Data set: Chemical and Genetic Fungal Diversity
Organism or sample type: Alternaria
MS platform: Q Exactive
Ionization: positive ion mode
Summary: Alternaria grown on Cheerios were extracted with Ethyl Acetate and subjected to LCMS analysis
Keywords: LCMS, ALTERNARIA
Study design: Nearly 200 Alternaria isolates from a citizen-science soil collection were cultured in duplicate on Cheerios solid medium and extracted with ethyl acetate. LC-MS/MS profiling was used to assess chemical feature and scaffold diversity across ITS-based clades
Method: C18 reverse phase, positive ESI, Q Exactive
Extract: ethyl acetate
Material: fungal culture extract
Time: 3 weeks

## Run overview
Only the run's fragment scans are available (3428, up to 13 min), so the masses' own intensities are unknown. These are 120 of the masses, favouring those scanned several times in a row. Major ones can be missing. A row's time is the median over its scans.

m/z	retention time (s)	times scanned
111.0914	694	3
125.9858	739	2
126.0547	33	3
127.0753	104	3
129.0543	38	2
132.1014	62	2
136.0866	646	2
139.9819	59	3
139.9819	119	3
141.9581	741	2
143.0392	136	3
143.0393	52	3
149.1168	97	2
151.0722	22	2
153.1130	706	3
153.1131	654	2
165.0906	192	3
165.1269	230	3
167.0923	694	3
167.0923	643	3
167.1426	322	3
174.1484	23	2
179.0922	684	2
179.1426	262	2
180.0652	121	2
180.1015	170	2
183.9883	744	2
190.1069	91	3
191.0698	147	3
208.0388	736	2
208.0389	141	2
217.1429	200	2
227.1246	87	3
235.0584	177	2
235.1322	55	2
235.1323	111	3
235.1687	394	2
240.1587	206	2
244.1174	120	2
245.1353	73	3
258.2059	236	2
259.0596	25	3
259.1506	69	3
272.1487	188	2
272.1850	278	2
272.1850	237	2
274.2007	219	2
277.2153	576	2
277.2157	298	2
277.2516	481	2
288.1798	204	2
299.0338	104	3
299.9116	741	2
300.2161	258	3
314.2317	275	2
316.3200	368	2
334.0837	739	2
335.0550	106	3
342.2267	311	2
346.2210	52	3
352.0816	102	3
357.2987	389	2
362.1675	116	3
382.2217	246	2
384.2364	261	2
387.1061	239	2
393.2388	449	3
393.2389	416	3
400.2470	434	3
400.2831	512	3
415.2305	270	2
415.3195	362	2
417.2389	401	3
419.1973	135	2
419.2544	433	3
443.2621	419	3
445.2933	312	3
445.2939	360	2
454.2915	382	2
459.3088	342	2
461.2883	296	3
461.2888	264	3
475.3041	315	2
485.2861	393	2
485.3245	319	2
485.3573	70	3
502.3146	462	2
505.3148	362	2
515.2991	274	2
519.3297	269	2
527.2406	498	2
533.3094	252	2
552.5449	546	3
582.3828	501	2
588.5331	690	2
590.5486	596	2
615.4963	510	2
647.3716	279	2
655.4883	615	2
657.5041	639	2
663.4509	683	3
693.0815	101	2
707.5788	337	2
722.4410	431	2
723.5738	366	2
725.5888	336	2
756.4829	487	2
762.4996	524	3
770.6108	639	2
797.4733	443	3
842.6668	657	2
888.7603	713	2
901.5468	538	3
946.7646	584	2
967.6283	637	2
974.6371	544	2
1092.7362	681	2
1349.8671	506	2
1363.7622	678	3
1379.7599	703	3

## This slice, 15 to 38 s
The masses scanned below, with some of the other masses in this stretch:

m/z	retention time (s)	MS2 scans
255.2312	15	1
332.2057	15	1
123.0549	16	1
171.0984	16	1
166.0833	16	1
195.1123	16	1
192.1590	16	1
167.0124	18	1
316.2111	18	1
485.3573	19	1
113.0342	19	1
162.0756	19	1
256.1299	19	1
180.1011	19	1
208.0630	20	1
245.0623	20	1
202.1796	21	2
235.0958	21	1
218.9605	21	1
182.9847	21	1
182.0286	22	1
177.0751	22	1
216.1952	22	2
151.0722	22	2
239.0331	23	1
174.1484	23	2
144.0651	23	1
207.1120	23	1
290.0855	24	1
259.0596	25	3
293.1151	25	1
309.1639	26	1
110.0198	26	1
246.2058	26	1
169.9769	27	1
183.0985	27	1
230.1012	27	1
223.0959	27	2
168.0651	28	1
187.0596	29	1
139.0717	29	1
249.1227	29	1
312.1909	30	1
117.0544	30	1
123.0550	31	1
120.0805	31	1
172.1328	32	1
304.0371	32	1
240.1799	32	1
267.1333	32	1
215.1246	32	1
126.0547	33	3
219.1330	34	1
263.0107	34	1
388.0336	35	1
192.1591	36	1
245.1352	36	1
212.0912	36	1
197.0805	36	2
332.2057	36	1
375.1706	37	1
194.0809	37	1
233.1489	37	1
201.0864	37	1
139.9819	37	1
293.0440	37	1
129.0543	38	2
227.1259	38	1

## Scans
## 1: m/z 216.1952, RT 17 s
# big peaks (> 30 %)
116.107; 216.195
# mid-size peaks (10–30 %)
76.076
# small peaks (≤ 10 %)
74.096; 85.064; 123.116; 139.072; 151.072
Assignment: Likely formula C12H25NO2 ([M+H]+, ion C12H26NO2+). Estimated probability 0.98.
Peak assignments:
74.096 C4H12N+
76.076 C3H10NO+
85.064 C5H9O+
116.107 C6H14NO+
216.195 precursor

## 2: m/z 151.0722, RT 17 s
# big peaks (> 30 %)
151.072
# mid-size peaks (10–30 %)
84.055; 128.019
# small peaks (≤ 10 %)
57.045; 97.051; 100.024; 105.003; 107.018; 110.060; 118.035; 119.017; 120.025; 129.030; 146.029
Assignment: Fragments with one fitting formula: 110.060 C6H8NO+, 97.051 C3H5N4+, 84.055 C3H6N3+, 57.045 C2H5N2+. No confident formula. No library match.

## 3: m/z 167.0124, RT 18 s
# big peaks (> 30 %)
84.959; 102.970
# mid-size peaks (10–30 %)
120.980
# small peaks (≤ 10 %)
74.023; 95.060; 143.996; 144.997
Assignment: Likely inorganic or metal-containing ion. Estimated probability 0.80.

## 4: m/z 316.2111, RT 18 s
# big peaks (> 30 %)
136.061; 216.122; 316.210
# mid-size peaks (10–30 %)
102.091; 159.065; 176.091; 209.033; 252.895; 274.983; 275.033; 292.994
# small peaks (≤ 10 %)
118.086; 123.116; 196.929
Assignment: Likely formula C16H29NO5 ([M+H]+, ion C16H30NO5+). Estimated probability 0.79.
Chance of each structure for C16H29NO5 [M+H]+:
0.19 COC(=O)CCC(=O)OCCN1C(C)(C)CC(O)CC1(C)C
0.11 C=C(CC(=O)OC)OOCCN1C(C)(C)CC(O)CC1(C)C
0.05 COC(=O)CCC(=O)OCCN1C(C)(C)CCC(O)C1(C)C
0.65 not listed
Peak assignments:
102.091 C5H12NO+
118.086 C5H12NO2+
159.065 C7H11O4+
176.091 C7H14NO4+
216.122 C10H18NO4+
316.210 precursor

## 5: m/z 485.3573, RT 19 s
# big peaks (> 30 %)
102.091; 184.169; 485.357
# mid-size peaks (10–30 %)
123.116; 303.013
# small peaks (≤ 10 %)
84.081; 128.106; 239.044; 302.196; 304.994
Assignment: Likely formula C26H48N2O6 ([M+H]+, ion C26H49N2O6+). Estimated probability 0.97. Class: Piperidines.
Chance of each structure for C26H48N2O6 [M+H]+:
0.49 CC1(C)CC(OC(=O)CCC(=O)OC2CC(C)(C)N(CCO)C(C)(C)C2)CC(C)(C)N1CCO
0.05 CCON1C(C)(C)CC(OC(=O)CCC(=O)OC2CC(C)(C)N(OCC)C(C)(C)C2)CC1(C)C
0.46 not listed
Peak assignments:
84.081 C5H10N+
102.091 C5H12NO+
128.106 C7H14NO+
184.169 C11H22NO+
302.196 C15H28NO5+
485.357 precursor

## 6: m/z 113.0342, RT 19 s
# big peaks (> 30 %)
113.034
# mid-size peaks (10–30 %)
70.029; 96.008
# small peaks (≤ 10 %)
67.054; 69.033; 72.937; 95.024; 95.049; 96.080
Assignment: [M+H]+, C4H4N2O2, O=c1cc[nH]c(=O)[nH]1, Uracil [level 2]. Class: Organoheterocyclic compounds / Diazines.
Peak assignments:
70.029 C3H4NO+
95.024 C4H3N2O+
96.008 C4H2NO2+
113.034 precursor

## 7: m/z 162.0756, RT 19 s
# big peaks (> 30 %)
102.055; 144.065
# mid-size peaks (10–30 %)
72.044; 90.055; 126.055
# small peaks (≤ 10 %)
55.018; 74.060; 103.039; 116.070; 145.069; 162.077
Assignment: Likely formula C6H11NO4 ([M+H]+, ion C6H12NO4+). Estimated probability 0.91.
Peak assignments:
55.018 C3H3O+
72.044 C3H6NO+
74.060 C3H8NO+
90.055 C3H8NO2+
102.055 C4H8NO2+
103.039 C4H7O3+
116.070 C5H10NO2+
126.055 C6H8NO2+
144.065 C6H10NO3+
162.077 precursor

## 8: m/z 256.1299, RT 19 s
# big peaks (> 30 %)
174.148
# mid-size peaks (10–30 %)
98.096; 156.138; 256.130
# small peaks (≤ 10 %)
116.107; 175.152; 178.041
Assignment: Fragments with one fitting formula: 174.148 C9H20NO2+, 156.138 C9H18NO+, 98.096 C6H12N+. No confident formula. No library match.

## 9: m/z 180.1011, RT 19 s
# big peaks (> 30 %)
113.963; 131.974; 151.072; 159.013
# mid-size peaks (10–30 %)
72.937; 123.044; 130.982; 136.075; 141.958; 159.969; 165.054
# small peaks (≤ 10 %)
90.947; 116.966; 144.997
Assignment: Best ion formula, uncertain: C10H14NO2+. Some main peaks are unassigned, so the spectrum may be mixed.

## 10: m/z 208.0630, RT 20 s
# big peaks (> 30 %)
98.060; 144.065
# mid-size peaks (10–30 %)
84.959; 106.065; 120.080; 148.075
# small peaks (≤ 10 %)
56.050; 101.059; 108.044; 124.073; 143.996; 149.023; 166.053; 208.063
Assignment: Likely formula C7H13NO4S ([M+H]+, ion C7H14NO4S+). Estimated probability 0.95. Class: Carboxylic acids and derivatives.
Chance of each structure for C7H13NO4S [M+H]+:
0.46 N-Acetylmethionine sulfoxide, CC(=O)NC(CCS(C)=O)C(=O)O
0.54 not listed
Peak assignments:
56.050 C3H6N+
98.060 C5H8NO+
101.059 C5H9O2+
106.065 C7H8N+
108.044 C6H6NO+
144.065 C6H10NO3+
166.053 C5H12NO3S+
208.063 precursor

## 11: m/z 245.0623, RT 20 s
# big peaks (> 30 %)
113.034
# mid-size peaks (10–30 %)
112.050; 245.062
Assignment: Composition C8H14NaO7+; not identified further. Another ion of the same compound would help confirm this. Some main peaks are unassigned, so the spectrum may be mixed.

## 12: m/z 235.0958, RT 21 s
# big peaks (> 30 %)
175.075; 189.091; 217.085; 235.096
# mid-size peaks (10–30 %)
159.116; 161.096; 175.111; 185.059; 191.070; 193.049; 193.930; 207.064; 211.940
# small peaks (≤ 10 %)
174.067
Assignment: Likely formula C13H14O4 ([M+H]+, ion C13H15O4+). Estimated probability 0.81.
Peak assignments:
161.096 C11H13O+
175.075 C11H11O2+
185.059 C12H9O2+
189.091 C12H13O2+
191.070 C11H11O3+
193.049 C10H9O4+
207.064 C11H11O4+
217.085 C13H13O3+
235.096 precursor

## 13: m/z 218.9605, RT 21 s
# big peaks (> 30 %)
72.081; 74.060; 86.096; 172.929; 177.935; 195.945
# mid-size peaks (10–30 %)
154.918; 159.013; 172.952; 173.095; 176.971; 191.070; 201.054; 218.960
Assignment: Reads as iron adduct ion (FeC5H8N2O2Cl+). Estimated probability 0.89.

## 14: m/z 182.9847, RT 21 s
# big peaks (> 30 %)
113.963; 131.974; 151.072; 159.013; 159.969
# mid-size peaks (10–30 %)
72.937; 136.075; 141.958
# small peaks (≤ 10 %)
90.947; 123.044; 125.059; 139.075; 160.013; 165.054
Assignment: Reads as iron adduct ion (FeC5H7N2O2+). This scan alone may not settle the call. Estimated probability 0.91.

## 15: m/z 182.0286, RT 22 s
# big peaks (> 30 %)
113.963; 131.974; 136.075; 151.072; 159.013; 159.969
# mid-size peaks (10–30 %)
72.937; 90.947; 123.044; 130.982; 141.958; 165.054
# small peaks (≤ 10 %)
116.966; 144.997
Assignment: No confident formula. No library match.

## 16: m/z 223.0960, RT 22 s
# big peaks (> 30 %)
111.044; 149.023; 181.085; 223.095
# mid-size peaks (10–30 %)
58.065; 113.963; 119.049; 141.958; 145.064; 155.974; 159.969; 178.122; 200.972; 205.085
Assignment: Likely formula C12H14O4 ([M+H]+, ion C12H15O4+). Estimated probability 0.87.
Peak assignments:
111.044 C6H7O2+
119.049 C8H7O+
145.064 C10H9O+
149.023 C8H5O3+
181.085 C10H13O3+
205.085 C12H13O3+
223.095 precursor

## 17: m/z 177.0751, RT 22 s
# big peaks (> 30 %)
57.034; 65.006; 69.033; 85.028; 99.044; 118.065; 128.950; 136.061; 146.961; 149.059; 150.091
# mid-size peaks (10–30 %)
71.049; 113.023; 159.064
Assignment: Likely formula C7H12O5 ([M+H]+, ion C7H13O5+).

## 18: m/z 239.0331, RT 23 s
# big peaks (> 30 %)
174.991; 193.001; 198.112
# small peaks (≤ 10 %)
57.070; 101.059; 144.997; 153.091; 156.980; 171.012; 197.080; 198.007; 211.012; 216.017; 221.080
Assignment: Likely metal adduct ion. Estimated probability 0.54.

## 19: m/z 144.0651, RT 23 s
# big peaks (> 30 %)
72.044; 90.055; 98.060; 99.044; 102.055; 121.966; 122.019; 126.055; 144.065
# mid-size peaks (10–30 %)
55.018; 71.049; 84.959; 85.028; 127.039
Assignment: Elutes with scan 7, and the two masses fit one molecule, C6H11NO4, as [M+H]+ there and [M+H-H2O]+ here. The ion is then C6H10NO3+.
Peak assignments:
55.018 C3H3O+
71.049 C4H7O+
72.044 C3H6NO+
85.028 C4H5O2+
90.055 C3H8NO2+
98.060 C5H8NO+
99.044 C5H7O2+
102.055 C4H8NO2+
126.055 C6H8NO2+
127.039 C6H7O3+
144.065 precursor

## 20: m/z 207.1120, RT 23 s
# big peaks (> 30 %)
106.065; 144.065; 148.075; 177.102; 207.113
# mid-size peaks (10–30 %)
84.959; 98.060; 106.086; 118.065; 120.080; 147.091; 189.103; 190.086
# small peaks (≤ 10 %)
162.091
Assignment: Best ion formula, uncertain: C11H15N2O2+. Estimated probability 0.78.
Peak assignments:
98.060 C5H8NO+
106.065 C7H8N+
118.065 C8H8N+
120.080 C8H10N+
147.091 C9H11N2+
148.075 C9H10NO+
162.091 C10H12NO+
177.102 C10H13N2O+
190.086 C11H12NO2+
207.113 precursor

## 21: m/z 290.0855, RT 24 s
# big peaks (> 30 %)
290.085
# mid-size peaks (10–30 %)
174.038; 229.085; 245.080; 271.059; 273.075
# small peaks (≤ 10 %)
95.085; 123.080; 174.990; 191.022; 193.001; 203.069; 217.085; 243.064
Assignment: Likely metal adduct ion. Estimated probability 0.64.

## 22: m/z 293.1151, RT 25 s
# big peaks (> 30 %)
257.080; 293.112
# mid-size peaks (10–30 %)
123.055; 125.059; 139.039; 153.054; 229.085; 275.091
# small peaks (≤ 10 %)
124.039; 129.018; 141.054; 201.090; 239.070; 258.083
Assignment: Reads as calcium adduct ion (CaC10H23NO6+). Estimated probability 0.56.

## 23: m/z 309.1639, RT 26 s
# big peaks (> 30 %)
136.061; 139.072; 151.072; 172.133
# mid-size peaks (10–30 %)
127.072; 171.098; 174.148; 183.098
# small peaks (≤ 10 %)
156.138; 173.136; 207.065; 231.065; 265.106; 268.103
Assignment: Fragments with one fitting formula: 174.148 C9H20NO2+, 172.133 C9H18NO2+, 156.138 C9H18NO+. No confident formula. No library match.

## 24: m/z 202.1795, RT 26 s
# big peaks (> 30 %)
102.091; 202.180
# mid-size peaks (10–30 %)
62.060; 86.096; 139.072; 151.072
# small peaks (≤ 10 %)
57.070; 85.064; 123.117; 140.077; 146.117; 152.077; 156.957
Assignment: Composition C11H24NO2+; not identified further. Estimated probability 0.98.
Chance of each structure for C11H23NO2 [M+H]+:
0.19 4-Hydroxy-1-(2-hydroxyethyl)-2,2,6,6-tetramethylpiperidine, CC1(C)CC(O)CC(C)(C)N1CCO
0.81 not listed
Peak assignments:
57.070 C4H9+
62.060 C2H8NO+
85.064 C5H9O+
86.096 C5H12N+
102.091 C5H12NO+
146.117 C7H16NO2+
202.180 precursor

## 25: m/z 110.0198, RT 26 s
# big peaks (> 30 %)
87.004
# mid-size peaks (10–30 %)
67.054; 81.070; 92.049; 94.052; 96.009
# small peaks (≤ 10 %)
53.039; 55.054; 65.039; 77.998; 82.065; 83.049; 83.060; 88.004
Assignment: No confident formula. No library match.

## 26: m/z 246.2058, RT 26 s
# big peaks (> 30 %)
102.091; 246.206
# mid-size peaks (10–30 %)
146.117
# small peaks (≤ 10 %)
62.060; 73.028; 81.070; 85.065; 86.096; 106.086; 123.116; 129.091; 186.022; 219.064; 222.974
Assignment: Composition C13H28NO3+; not identified further. Estimated probability 0.94.
Peak assignments:
62.060 C2H8NO+
73.028 C3H5O2+
81.070 C6H9+
85.065 C5H9O+
86.096 C5H12N+
102.091 C5H12NO+
106.086 C4H12NO2+
129.091 C7H13O2+
146.117 C7H16NO2+
246.206 precursor

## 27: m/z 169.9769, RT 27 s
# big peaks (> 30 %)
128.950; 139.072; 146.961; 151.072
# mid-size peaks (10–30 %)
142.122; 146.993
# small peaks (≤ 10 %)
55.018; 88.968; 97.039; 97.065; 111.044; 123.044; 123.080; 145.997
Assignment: Reads as iron adduct ion (FeC4H6N2O2+). This scan alone may not settle the call. Estimated probability 0.86.

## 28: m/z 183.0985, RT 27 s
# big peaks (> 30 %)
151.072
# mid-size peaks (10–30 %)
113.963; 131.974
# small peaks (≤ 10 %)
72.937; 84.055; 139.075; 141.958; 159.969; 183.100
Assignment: Composition C6H11N6O+; not identified further. May be an in-source fragment. Estimated probability 0.91.
Peak assignments:
84.055 C3H6N3+
183.100 precursor

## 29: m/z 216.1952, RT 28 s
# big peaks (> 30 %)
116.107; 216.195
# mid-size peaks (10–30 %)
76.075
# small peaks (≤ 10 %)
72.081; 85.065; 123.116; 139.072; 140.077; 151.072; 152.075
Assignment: Likely formula C12H25NO2 ([M+H]+, ion C12H26NO2+). Estimated probability 0.96.
Peak assignments:
72.081 C4H10N+
76.075 C3H10NO+
85.065 C5H9O+
116.107 C6H14NO+
216.195 precursor

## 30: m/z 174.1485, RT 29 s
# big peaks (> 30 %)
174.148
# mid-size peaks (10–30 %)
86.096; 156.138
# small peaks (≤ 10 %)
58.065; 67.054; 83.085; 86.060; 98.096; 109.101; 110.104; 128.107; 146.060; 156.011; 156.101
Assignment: Composition C9H20NO2+; not identified further. Estimated probability 1.00.
Peak assignments:
67.054 C5H7+
83.085 C6H11+
109.101 C8H13+
156.138 C9H18NO+
174.148 precursor

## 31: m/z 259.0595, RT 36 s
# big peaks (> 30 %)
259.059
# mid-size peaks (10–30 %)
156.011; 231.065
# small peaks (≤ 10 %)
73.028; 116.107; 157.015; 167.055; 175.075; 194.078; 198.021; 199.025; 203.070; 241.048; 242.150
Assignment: Composition C14H11O5+; not identified further. This scan alone may not settle the call.

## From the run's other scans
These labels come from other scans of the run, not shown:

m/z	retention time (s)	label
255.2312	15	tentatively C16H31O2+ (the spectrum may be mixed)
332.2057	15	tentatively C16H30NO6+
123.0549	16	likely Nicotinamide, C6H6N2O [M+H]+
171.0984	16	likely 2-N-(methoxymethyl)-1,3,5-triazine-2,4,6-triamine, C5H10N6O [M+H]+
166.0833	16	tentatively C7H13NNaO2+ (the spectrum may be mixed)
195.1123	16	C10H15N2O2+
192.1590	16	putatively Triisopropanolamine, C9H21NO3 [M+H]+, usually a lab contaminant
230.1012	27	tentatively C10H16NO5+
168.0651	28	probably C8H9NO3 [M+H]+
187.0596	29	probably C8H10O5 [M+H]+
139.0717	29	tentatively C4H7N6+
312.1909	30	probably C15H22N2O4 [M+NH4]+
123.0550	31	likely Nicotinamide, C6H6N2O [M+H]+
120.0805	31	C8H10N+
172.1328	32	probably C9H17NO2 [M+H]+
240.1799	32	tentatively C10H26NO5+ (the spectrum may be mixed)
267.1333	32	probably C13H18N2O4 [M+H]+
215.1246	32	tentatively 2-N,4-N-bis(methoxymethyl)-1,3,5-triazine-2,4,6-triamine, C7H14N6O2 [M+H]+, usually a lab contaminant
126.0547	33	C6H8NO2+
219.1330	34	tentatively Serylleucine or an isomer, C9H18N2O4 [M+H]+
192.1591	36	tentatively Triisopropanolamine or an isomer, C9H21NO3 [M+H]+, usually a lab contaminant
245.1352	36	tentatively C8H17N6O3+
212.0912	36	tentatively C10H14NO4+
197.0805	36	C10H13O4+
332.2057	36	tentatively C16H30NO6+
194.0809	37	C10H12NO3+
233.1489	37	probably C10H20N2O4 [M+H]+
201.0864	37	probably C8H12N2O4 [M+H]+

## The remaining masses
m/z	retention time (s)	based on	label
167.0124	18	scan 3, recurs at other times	probably an inorganic or metal-containing ion (perhaps background, or a peak's tail)
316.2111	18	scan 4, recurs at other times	probably C16H29NO5 [M+H]+ (perhaps background, or a peak's tail)
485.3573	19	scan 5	probably C26H48N2O6 [M+H]+
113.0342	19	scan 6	putatively Uracil, C4H4N2O2 [M+H]+
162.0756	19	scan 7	probably C6H11NO4 [M+H]+
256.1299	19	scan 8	unknown
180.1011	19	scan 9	tentatively C10H14NO2+ (the spectrum may be mixed)
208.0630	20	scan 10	probably C7H13NO4S [M+H]+
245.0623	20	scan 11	probably C8H14NaO7+ (the spectrum may be mixed)
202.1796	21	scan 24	C11H24NO2+
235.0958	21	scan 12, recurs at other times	probably C13H14O4 [M+H]+ (perhaps background, or a peak's tail)
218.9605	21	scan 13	probably an iron adduct ion
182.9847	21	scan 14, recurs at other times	probably an iron adduct ion (perhaps background, or a peak's tail)
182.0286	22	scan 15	unknown
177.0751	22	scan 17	probably C7H12O5 [M+H]+
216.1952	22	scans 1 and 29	probably C12H25NO2 [M+H]+
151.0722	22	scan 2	unknown
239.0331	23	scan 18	probably a metal adduct ion
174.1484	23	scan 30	C9H20NO2+
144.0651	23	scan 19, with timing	probably [M+H-H2O]+ of the molecule that gives 162.0756 (C6H11NO4)
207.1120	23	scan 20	tentatively C11H15N2O2+
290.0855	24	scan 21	probably a metal adduct ion
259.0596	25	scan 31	probably C14H11O5+
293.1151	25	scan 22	probably a calcium adduct ion
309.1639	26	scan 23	unknown
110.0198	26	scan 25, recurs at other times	unknown (perhaps background, or a peak's tail)
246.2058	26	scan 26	C13H28NO3+
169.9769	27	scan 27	probably an iron adduct ion
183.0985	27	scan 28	probably C6H11N6O+
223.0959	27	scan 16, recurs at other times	probably C12H14O4 [M+H]+ (perhaps background, or a peak's tail)
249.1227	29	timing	probably [M+H-H2O]+ of the molecule that gives 267.1333 (C13H18N2O4)
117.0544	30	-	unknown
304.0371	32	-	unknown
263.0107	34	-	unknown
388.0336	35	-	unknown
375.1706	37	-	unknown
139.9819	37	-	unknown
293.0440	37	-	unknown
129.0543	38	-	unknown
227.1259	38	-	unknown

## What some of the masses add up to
- At 19 s, 2 masses probably come from one molecule, C6H11NO4: 162.0756 [M+H]+ and 144.0651 [M+H-H2O]+.
- At 32 s, 2 masses probably come from one molecule, C13H18N2O4: 267.1333 [M+H]+ and 249.1227 [M+H-H2O]+.